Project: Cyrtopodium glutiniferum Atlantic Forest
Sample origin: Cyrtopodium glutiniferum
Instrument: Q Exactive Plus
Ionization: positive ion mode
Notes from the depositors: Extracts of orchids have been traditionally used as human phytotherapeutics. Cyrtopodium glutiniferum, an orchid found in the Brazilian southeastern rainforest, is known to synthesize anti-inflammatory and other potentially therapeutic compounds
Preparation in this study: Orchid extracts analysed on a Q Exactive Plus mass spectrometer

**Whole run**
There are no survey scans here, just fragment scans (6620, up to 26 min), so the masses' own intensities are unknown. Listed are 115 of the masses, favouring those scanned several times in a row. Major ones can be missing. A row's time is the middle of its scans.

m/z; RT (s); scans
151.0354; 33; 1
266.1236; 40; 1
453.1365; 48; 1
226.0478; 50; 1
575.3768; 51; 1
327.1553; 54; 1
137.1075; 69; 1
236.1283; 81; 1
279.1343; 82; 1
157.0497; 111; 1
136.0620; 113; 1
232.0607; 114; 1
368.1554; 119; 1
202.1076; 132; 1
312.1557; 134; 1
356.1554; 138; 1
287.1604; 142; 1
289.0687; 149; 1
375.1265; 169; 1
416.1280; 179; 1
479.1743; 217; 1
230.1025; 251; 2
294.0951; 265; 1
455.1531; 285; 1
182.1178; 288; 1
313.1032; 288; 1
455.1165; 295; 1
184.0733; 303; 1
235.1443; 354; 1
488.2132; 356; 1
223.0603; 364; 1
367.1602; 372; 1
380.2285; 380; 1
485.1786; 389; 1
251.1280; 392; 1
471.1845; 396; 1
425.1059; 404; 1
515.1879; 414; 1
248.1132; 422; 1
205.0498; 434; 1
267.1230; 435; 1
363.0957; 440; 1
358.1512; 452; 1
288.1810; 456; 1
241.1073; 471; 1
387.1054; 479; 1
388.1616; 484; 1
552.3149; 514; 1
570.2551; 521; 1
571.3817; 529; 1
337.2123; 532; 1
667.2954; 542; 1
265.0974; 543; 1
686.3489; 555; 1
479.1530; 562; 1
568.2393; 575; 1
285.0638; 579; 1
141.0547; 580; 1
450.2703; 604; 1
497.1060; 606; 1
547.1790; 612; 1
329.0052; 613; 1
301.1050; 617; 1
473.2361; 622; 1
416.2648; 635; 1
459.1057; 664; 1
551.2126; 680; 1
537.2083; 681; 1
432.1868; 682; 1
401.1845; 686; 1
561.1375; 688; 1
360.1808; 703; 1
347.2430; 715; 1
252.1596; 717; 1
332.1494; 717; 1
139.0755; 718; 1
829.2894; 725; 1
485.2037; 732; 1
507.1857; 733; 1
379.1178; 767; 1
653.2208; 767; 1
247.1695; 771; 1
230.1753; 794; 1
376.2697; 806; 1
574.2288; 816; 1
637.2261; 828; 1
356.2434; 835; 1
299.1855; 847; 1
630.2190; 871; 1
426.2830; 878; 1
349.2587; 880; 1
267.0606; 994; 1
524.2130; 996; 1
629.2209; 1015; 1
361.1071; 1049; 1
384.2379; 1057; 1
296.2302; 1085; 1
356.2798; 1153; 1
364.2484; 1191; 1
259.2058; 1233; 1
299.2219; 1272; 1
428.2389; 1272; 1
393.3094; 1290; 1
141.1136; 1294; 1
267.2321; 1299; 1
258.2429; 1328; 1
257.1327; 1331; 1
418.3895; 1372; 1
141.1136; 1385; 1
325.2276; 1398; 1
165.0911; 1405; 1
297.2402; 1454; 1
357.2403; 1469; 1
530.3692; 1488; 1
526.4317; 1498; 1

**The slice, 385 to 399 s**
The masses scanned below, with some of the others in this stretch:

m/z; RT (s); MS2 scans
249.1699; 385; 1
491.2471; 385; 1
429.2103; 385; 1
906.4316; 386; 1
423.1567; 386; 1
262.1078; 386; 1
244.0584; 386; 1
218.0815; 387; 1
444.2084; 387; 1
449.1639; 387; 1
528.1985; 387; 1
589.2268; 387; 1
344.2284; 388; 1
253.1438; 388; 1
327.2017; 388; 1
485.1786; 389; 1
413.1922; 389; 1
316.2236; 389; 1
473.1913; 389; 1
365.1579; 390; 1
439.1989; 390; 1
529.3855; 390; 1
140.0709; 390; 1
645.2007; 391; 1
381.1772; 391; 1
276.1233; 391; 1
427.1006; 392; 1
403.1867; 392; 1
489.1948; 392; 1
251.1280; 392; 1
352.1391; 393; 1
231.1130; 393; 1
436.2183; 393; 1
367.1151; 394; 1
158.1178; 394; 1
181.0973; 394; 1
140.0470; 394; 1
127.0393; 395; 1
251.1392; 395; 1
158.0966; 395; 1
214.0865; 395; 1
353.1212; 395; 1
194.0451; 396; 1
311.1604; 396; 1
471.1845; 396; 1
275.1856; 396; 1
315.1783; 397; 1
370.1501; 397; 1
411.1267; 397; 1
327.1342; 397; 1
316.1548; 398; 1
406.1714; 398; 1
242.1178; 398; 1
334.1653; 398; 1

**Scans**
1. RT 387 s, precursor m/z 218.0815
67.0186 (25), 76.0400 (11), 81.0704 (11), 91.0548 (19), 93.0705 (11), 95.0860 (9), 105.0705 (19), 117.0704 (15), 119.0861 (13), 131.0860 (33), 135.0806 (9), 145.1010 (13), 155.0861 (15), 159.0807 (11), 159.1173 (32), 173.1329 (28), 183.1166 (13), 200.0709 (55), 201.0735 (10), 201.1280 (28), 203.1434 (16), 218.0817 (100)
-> Best ion formula, uncertain: C12H12NO3+.
Peaks:
  67.0186: C4H3O+
  76.0400: C2H6NO2+
  81.0704: C6H9+
  91.0548: C7H7+
  93.0705: C7H9+
  105.0705: C8H9+
  117.0704: C9H9+
  119.0861: C9H11+ loss of C3HNO3
  131.0860: C10H11+ loss of C2HNO3
  135.0806: C9H11O+ loss of C3HNO2
  159.0807: C11H11O+ loss of CHNO2
  200.0709: C12H10NO2+ loss of H2O
  218.0817: precursor

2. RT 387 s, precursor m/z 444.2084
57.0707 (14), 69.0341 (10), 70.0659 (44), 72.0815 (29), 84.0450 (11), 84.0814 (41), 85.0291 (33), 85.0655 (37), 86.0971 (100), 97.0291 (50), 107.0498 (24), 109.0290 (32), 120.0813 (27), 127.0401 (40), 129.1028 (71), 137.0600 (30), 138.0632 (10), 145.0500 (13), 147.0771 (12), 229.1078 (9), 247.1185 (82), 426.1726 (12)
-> Ion formula C17H34NO12+; adduct and structure open.
Peaks:
  57.0707: C4H9+
  69.0341: C4H5O+
  85.0291: C4H5O2+
  85.0655: C5H9O+
  97.0291: C5H5O2+
  107.0498: C7H7O+
  109.0290: C6H5O2+
  127.0401: C6H7O3+
  137.0600: C8H9O2+
  145.0500: C6H9O4+
  229.1078: C11H17O5+
  247.1185: C11H19O6+

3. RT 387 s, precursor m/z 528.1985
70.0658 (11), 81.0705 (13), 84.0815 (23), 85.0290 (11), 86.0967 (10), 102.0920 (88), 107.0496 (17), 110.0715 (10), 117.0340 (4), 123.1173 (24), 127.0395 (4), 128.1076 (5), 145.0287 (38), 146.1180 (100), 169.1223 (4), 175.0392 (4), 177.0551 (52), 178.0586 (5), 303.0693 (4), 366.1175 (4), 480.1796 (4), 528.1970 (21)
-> Small ions: 146.1180 C7H16NO2+, 123.1173 C9H15+, 110.0715 C5H8N3+, 107.0496 C7H7O+, 102.0920 C5H12NO+, 86.0967 C5H12N+, 85.0290 C4H5O2+, 84.0815 C5H10N+, 81.0705 C6H9+, 70.0658 C4H8N+. Commonly read as 84.0815 (lysine or pipecolate immonium), though other structures fit. Tentative formulas, best first: C26H30N3O9+, score 0.31.

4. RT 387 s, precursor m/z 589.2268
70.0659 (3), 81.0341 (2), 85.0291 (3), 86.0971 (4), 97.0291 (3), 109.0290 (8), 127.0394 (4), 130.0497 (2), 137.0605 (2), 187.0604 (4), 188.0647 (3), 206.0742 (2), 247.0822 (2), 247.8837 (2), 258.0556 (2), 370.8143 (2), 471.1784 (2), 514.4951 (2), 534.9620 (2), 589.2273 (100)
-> Small ions: 137.0605 C8H9O2+, 127.0394 C6H7O3+, 109.0290 C6H5O2+, 97.0291 C5H5O2+, 86.0971 C5H12N+, 85.0291 C4H5O2+, 81.0341 C5H5O+, 70.0659 C4H8N+. Commonly read as 86.0971 (leucine or isoleucine immonium), 70.0659 (proline immonium), though other structures fit.

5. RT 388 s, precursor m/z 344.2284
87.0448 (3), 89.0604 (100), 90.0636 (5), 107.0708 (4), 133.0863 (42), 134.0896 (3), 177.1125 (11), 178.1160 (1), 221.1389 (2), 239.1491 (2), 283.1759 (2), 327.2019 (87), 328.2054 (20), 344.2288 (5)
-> [M+NH4]+ of C14H30O8; best candidate, uncertain: heptaethylene glycol, OCCOCCOCCOCCOCCOCCOCCO. Class: Organooxygen compounds.
Peaks:
  89.0604: C4H9O2+
  107.0708: C4H11O3+
  133.0863: C6H13O3+
  177.1125: C8H17O4+
  327.2019: C14H31O8+ loss of NH3
  344.2288: precursor
Chance of each structure for C14H30O8 [M+NH4]+:
  heptaethylene glycol, OCCOCCOCCOCCOCCOCCOCCO 0.69
  none of these 0.31

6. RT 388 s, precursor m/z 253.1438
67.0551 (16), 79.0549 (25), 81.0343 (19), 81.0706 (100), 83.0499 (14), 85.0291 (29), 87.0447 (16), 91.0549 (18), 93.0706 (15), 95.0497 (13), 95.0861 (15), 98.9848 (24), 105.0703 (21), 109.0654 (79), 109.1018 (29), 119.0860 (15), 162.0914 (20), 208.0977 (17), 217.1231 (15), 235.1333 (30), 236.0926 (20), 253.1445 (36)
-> Ion formula C14H21O4+; adduct and structure open.
Peaks:
  67.0551: C5H7+
  79.0549: C6H7+
  81.0343: C5H5O+
  81.0706: C6H9+
  83.0499: C5H7O+
  85.0291: C4H5O2+
  87.0447: C4H7O2+
  91.0549: C7H7+
  93.0706: C7H9+
  95.0497: C6H7O+
  95.0861: C7H11+
  105.0703: C8H9+
  109.0654: C7H9O+
  109.1018: C8H13+
  119.0860: C9H11+
  217.1231: C14H17O2+ loss of 2 H2O
  235.1333: C14H19O3+ loss of H2O
  253.1445: precursor

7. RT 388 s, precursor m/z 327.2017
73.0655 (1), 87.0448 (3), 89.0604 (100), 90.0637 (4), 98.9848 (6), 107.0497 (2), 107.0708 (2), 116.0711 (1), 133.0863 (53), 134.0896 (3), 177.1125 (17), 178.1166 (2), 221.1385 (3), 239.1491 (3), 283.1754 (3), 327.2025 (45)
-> Appears at about the same time as scan 5, and together they fit one molecule, C14H30O8, as [M+NH4]+ there and [M+H]+ here. So this ion is probably C14H31O8+.
Peaks:
  89.0604: C4H9O2+
  133.0863: C6H13O3+
  177.1125: C8H17O4+
  327.2025: precursor

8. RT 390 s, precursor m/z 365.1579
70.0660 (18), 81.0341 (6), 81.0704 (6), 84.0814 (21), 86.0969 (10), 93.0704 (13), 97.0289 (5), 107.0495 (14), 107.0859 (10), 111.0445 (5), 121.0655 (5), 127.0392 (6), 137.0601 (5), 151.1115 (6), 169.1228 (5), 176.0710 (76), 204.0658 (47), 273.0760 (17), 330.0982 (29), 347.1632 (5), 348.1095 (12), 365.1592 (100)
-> Elutes with scan 5, and together they fit one molecule, C14H30O8, as [M+NH4]+ there and [M+K]+ here. Without that clue: Small ions: 169.1228 C10H17O2+, 127.0392 C6H7O3+, 121.0655 C8H9O+, 111.0445 C6H7O2+, 107.0859 C8H11+, 107.0495 C7H7O+, 97.0289 C5H5O2+, 93.0704 C7H9+, 86.0969 C5H12N+, 84.0814 C5H10N+, 81.0704 C6H9+, 81.0341 C5H5O+. Commonly read as 84.0814 (lysine or pipecolate immonium), though other structures fit.

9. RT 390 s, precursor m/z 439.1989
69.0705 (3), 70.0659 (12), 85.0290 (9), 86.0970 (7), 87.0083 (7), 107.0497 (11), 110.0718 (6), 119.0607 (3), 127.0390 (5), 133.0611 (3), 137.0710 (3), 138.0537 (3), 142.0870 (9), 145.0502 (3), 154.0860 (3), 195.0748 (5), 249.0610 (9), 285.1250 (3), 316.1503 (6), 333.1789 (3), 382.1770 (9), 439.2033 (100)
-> Small ions: 145.0502 C6H9O4+, 142.0870 C7H12NO2+, 119.0607 C7H7N2+, 110.0718 C5H8N3+, 107.0497 C7H7O+, 87.0083 C3H3O3+, 86.0970 C5H12N+, 85.0290 C4H5O2+, 69.0705 C5H9+. Commonly read as 110.0718 (histidine immonium), 86.0970 (leucine or isoleucine immonium), though other structures fit.

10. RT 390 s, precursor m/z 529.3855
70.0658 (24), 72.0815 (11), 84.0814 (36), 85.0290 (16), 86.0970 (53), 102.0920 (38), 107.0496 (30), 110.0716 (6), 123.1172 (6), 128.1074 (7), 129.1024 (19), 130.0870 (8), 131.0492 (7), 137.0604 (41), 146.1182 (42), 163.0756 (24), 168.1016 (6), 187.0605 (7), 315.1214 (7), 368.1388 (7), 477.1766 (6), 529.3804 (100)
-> Tentative formulas, best first: C28H53N2O7+, score 0.67. Assuming C28H53N2O7+: fragment formulas: 187.0605 C8H11O5+, 168.1016 C9H14NO2+, 163.0756 C10H11O2+, 146.1182 C7H16NO2+, 137.0604 C8H9O2+, 131.0492 C9H7O+, 130.0870 C6H12NO2+, 129.1024 C6H13N2O+, 128.1074 C7H14NO+, 123.1172 C9H15+, 107.0496 C7H7O+, 102.0920 C5H12NO+, 86.0970 C5H12N+, 85.0290 C4H5O2+, 84.0814 C5H10N+, 72.0815 C4H10N+, 70.0658 C4H8N+.

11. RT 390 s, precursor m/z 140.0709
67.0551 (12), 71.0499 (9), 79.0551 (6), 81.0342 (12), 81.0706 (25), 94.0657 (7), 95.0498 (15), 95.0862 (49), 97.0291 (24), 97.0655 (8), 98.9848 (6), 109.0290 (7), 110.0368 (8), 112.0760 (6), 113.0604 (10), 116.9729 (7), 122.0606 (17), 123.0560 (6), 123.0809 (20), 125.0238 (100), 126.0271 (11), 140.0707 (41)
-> Ion formula C7H10NO2+; adduct and structure open.

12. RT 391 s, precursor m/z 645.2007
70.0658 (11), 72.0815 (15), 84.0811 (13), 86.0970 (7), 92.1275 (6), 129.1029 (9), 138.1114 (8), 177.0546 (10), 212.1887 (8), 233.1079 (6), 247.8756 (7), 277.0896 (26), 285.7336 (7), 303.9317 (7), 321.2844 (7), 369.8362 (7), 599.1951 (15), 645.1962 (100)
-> Small ions: 129.1029 C6H13N2O+, 86.0970 C5H12N+, 84.0811 C5H10N+, 72.0815 C4H10N+, 70.0658 C4H8N+. Commonly read as 86.0970 (leucine or isoleucine immonium), 84.0811 (lysine or pipecolate immonium), 70.0658 (proline immonium), though other structures fit.

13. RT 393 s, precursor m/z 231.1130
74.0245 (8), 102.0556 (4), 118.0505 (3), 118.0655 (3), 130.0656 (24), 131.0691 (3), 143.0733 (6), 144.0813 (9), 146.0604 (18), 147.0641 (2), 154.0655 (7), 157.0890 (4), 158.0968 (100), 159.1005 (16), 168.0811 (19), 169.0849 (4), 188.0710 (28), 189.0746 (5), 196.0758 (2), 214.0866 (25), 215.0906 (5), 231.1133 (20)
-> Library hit: Tetrahydroharman-3-carboxylic acid; C13H14N2O2; [M+H]+; c1ccc2c3c([nH]c2c1)C(C)NC(C(=O)O)C3. No standard was run, so an isomer is possible. (Harmala alkaloids).
Peaks:
  74.0245: C2H4NO2+
  102.0556: C4H8NO2+
  118.0655: C8H8N+
  130.0656: C9H8N+ indolylmethyl (quinolinium)
  144.0813: C10H10N+ loss of C3H5NO2
  146.0604: C9H8NO+ loss of C4H7NO
  154.0655: C11H8N+ loss of C2H7NO2
  158.0968: C11H12N+ loss of C2H3NO2
  168.0811: C12H10N+ loss of CH5NO2
  188.0710: C11H10NO2+ loss of C2H5N
  196.0758: C13H10NO+ loss of H2O + NH3
  214.0866: C13H12NO2+ loss of NH3
  231.1133: precursor

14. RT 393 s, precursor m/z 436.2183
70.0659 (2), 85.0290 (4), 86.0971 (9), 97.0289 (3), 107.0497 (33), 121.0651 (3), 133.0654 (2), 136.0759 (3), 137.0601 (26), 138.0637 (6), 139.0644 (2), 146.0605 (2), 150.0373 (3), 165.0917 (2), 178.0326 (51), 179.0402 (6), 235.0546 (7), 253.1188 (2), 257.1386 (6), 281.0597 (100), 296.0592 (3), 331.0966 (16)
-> Small ions: 107.0497 C7H7O+, 86.0971 C5H12N+.

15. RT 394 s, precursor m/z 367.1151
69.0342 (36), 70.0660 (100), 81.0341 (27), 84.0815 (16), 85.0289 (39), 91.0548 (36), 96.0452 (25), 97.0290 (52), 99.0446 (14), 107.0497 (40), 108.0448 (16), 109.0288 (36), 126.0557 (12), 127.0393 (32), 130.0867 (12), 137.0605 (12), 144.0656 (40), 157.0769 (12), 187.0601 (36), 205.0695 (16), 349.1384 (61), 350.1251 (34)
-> Small ions: 157.0769 C10H9N2+, 137.0605 C8H9O2+, 130.0867 C6H12NO2+, 127.0393 C6H7O3+, 126.0557 C6H8NO2+, 109.0288 C6H5O2+, 108.0448 C6H6NO+, 107.0497 C7H7O+, 99.0446 C5H7O2+, 97.0290 C5H5O2+, 96.0452 C5H6NO+, 91.0548 C7H7+, 85.0289 C4H5O2+, 84.0815 C5H10N+, 81.0341 C5H5O+, 69.0342 C4H5O+. Commonly read as 91.0548 (benzyl or tropylium), 84.0815 (lysine or pipecolate immonium), though other structures fit.

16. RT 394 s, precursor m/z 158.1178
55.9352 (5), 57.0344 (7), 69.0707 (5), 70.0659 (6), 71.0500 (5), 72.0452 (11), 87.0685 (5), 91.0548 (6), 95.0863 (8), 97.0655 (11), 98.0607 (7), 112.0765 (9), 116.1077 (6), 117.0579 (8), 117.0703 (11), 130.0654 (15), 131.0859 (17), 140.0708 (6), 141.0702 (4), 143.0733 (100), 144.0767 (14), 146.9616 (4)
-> Best ion formula, uncertain: C8H16NO2+.

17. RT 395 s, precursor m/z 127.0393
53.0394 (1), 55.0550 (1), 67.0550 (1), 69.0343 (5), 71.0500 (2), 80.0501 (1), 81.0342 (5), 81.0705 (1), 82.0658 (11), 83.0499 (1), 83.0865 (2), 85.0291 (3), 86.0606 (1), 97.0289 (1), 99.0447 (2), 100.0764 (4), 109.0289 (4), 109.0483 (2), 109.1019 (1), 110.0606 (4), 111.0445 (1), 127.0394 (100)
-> Ion formula C6H7O3+; adduct and structure open.
Peaks:
  53.0394: C4H5+ loss of C2H2O3
  55.0550: C4H7+ loss of C2O3
  69.0343: C4H5O+ loss of C2H2O2
  71.0500: C4H7O+ loss of C2O2
  81.0342: C5H5O+ loss of CH2O2
  83.0499: C5H7O+ loss of CO2
  85.0291: C4H5O2+ loss of C2H2O
  97.0289: C5H5O2+ loss of CH2O
  99.0447: C5H7O2+ loss of CO
  109.0289: C6H5O2+ loss of H2O
  127.0394: precursor

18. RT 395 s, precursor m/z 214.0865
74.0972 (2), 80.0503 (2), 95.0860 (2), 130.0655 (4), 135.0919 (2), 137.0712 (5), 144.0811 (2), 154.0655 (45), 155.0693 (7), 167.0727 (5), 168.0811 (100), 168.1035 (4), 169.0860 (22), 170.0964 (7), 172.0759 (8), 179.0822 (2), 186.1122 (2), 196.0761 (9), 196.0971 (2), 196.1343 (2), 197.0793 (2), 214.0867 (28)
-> Elutes with scan 13, and together they fit one molecule, C13H14N2O2, as [M+H]+ there and [M+H-NH3]+ here. That would make the ion C13H12NO2+.
Peaks:
  130.0655: C9H8N+ loss of C4H4O2
  154.0655: C11H8N+ loss of C2H4O2
  168.0811: C12H10N+ loss of CH2O2
  170.0964: C12H12N+ loss of CO2
  172.0759: C11H10NO+ loss of C2H2O
  196.0761: C13H10NO+ loss of H2O
  214.0867: precursor
Chance of each structure for C13H11NO2 [M+H]+:
  5-(1H-indol-3-yl)penta-2,4-dienoic acid, O=C(O)C=CC=Cc1c[nH]c2ccccc12 0.07
  2-(3H-pyrrolo[1,2-a]indol-3-yl)acetic acid, O=C(O)CC1C=Cn2c1cc1ccccc12 0.05
  none of these 0.88

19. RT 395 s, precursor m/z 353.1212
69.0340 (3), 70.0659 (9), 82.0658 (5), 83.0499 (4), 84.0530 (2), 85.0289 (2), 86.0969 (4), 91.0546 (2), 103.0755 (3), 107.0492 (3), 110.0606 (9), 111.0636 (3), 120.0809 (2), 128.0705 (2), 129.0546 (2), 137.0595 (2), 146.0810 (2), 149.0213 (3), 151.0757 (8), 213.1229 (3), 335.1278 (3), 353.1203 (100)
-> Small ions: 120.0809 C8H10N+, 110.0606 C6H8NO+, 107.0492 C7H7O+, 103.0755 C5H11O2+, 91.0546 C7H7+, 86.0969 C5H12N+, 85.0289 C4H5O2+, 83.0499 C5H7O+, 82.0658 C5H8N+, 69.0340 C4H5O+. Commonly read as 120.0809 (phenylalanine immonium), 91.0546 (benzyl or tropylium), 86.0969 (leucine or isoleucine immonium), though other structures fit.

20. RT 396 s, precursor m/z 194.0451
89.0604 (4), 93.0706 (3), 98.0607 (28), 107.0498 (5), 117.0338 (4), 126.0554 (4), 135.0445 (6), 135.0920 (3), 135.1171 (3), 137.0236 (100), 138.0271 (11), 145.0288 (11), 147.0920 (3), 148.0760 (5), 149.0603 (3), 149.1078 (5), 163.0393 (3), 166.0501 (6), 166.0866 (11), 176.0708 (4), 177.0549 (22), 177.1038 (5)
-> Best ion formula, uncertain: C9H8NO4+.
Peaks:
  107.0498: C7H7O+ loss of C2HNO3
  135.0445: C8H7O2+ loss of CHNO2
  137.0236: C7H5O3+ loss of C2H3NO
  166.0501: C8H8NO3+ loss of CO

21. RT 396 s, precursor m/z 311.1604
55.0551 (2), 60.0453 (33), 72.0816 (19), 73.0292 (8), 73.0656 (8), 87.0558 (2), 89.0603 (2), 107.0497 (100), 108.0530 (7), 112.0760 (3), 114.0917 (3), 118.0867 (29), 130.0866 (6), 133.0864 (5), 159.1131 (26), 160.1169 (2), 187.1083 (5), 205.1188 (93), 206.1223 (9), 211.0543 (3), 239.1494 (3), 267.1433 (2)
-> C15H23N2O5+; most likely C15H22N2O5 as [M+H]+. No structure assigned. Class: Carboxylic acids and derivatives.
Peaks:
  60.0453: C2H6NO+
  72.0816: C4H10N+
  73.0292: C3H5O2+
  73.0656: C4H9O+
  107.0497: C7H7O+
  118.0867: C5H12NO2+
  130.0866: C6H12NO2+
  133.0864: C6H13O3+
  159.1131: C7H15N2O2+
  187.1083: C8H15N2O3+
  205.1188: C8H17N2O4+

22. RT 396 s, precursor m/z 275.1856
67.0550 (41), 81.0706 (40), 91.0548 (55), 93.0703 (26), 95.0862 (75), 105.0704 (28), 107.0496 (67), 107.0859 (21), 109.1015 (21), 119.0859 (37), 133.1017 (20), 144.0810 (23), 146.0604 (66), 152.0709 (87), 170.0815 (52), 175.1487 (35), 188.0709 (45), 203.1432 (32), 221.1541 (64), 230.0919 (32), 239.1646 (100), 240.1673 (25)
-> Neutral losses: 2 H2O to 239.1646, 3 H2O to 221.1541. Small ions: 146.0604 C9H8NO+, 144.0810 C10H10N+, 109.1015 C8H13+, 95.0862 C7H11+, 81.0706 C6H9+.

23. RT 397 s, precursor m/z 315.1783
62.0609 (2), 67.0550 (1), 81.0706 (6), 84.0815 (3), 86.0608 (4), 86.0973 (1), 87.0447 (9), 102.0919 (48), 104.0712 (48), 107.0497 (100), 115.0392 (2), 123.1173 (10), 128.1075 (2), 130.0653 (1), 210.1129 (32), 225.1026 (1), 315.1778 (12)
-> Small ions: 123.1173 C9H15+, 107.0497 C7H7O+, 104.0712 C4H10NO2+, 102.0919 C5H12NO+, 87.0447 C4H7O2+, 81.0706 C6H9+.

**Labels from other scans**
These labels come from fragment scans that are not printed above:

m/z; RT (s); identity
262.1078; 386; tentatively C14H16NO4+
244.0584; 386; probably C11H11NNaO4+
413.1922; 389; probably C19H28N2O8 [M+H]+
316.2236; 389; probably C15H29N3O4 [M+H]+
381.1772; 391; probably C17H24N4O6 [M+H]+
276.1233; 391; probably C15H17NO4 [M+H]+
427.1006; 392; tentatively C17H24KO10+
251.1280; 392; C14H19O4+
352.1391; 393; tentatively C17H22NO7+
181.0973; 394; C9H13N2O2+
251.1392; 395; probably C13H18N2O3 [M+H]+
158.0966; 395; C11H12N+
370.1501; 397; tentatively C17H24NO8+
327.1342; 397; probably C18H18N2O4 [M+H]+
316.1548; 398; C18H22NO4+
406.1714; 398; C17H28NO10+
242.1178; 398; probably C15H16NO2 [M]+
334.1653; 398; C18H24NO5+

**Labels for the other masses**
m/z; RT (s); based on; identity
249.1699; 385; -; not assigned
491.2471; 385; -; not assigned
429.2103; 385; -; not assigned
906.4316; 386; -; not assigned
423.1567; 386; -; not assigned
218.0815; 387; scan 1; tentatively C12H12NO3+
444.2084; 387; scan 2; C17H34NO12+
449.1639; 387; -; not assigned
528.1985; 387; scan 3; not assigned
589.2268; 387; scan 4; not assigned
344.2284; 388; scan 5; tentatively heptaethylene glycol, C14H30O8 [M+NH4]+, usually a lab contaminant
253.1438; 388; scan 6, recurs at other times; C14H21O4+ (perhaps background, or a peak's tail)
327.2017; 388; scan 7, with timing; probably [M+H]+ of the molecule that gives 344.2284 (tentatively heptaethylene glycol), usually a lab contaminant
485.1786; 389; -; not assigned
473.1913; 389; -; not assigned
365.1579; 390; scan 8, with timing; probably [M+K]+ of the molecule that gives 344.2284 (tentatively heptaethylene glycol), usually a lab contaminant
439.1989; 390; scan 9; not assigned
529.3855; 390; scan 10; not assigned
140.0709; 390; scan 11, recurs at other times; probably C7H10NO2+ (perhaps background, or a peak's tail)
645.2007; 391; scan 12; not assigned
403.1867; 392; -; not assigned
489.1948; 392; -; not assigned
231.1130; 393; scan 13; putatively Tetrahydroharman-3-carboxylic acid, C13H14N2O2 [M+H]+
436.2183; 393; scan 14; not assigned
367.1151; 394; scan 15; not assigned
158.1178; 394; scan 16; tentatively C8H16NO2+
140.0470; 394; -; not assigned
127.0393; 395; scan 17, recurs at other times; C6H7O3+ (perhaps background, or a peak's tail)
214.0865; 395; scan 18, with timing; probably [M+H-NH3]+ of the molecule that gives 231.1130 (putatively Tetrahydroharman-3-carboxylic acid)
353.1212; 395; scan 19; not assigned
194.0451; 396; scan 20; tentatively C9H8NO4+
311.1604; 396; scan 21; probably C15H22N2O5 [M+H]+
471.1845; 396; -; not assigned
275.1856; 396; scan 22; not assigned
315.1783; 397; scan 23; not assigned
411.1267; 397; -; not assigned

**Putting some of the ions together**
- At 388 s, 3 masses probably come from one molecule, tentatively heptaethylene glycol (C14H30O8), usually a lab contaminant: 344.2284 [M+NH4]+, 327.2017 [M+H]+ and 365.1579 [M+K]+.
- At 393 s, 2 masses probably come from one molecule, putatively Tetrahydroharman-3-carboxylic acid (C13H14N2O2): 231.1130 [M+H]+ and 214.0865 [M+H-NH3]+.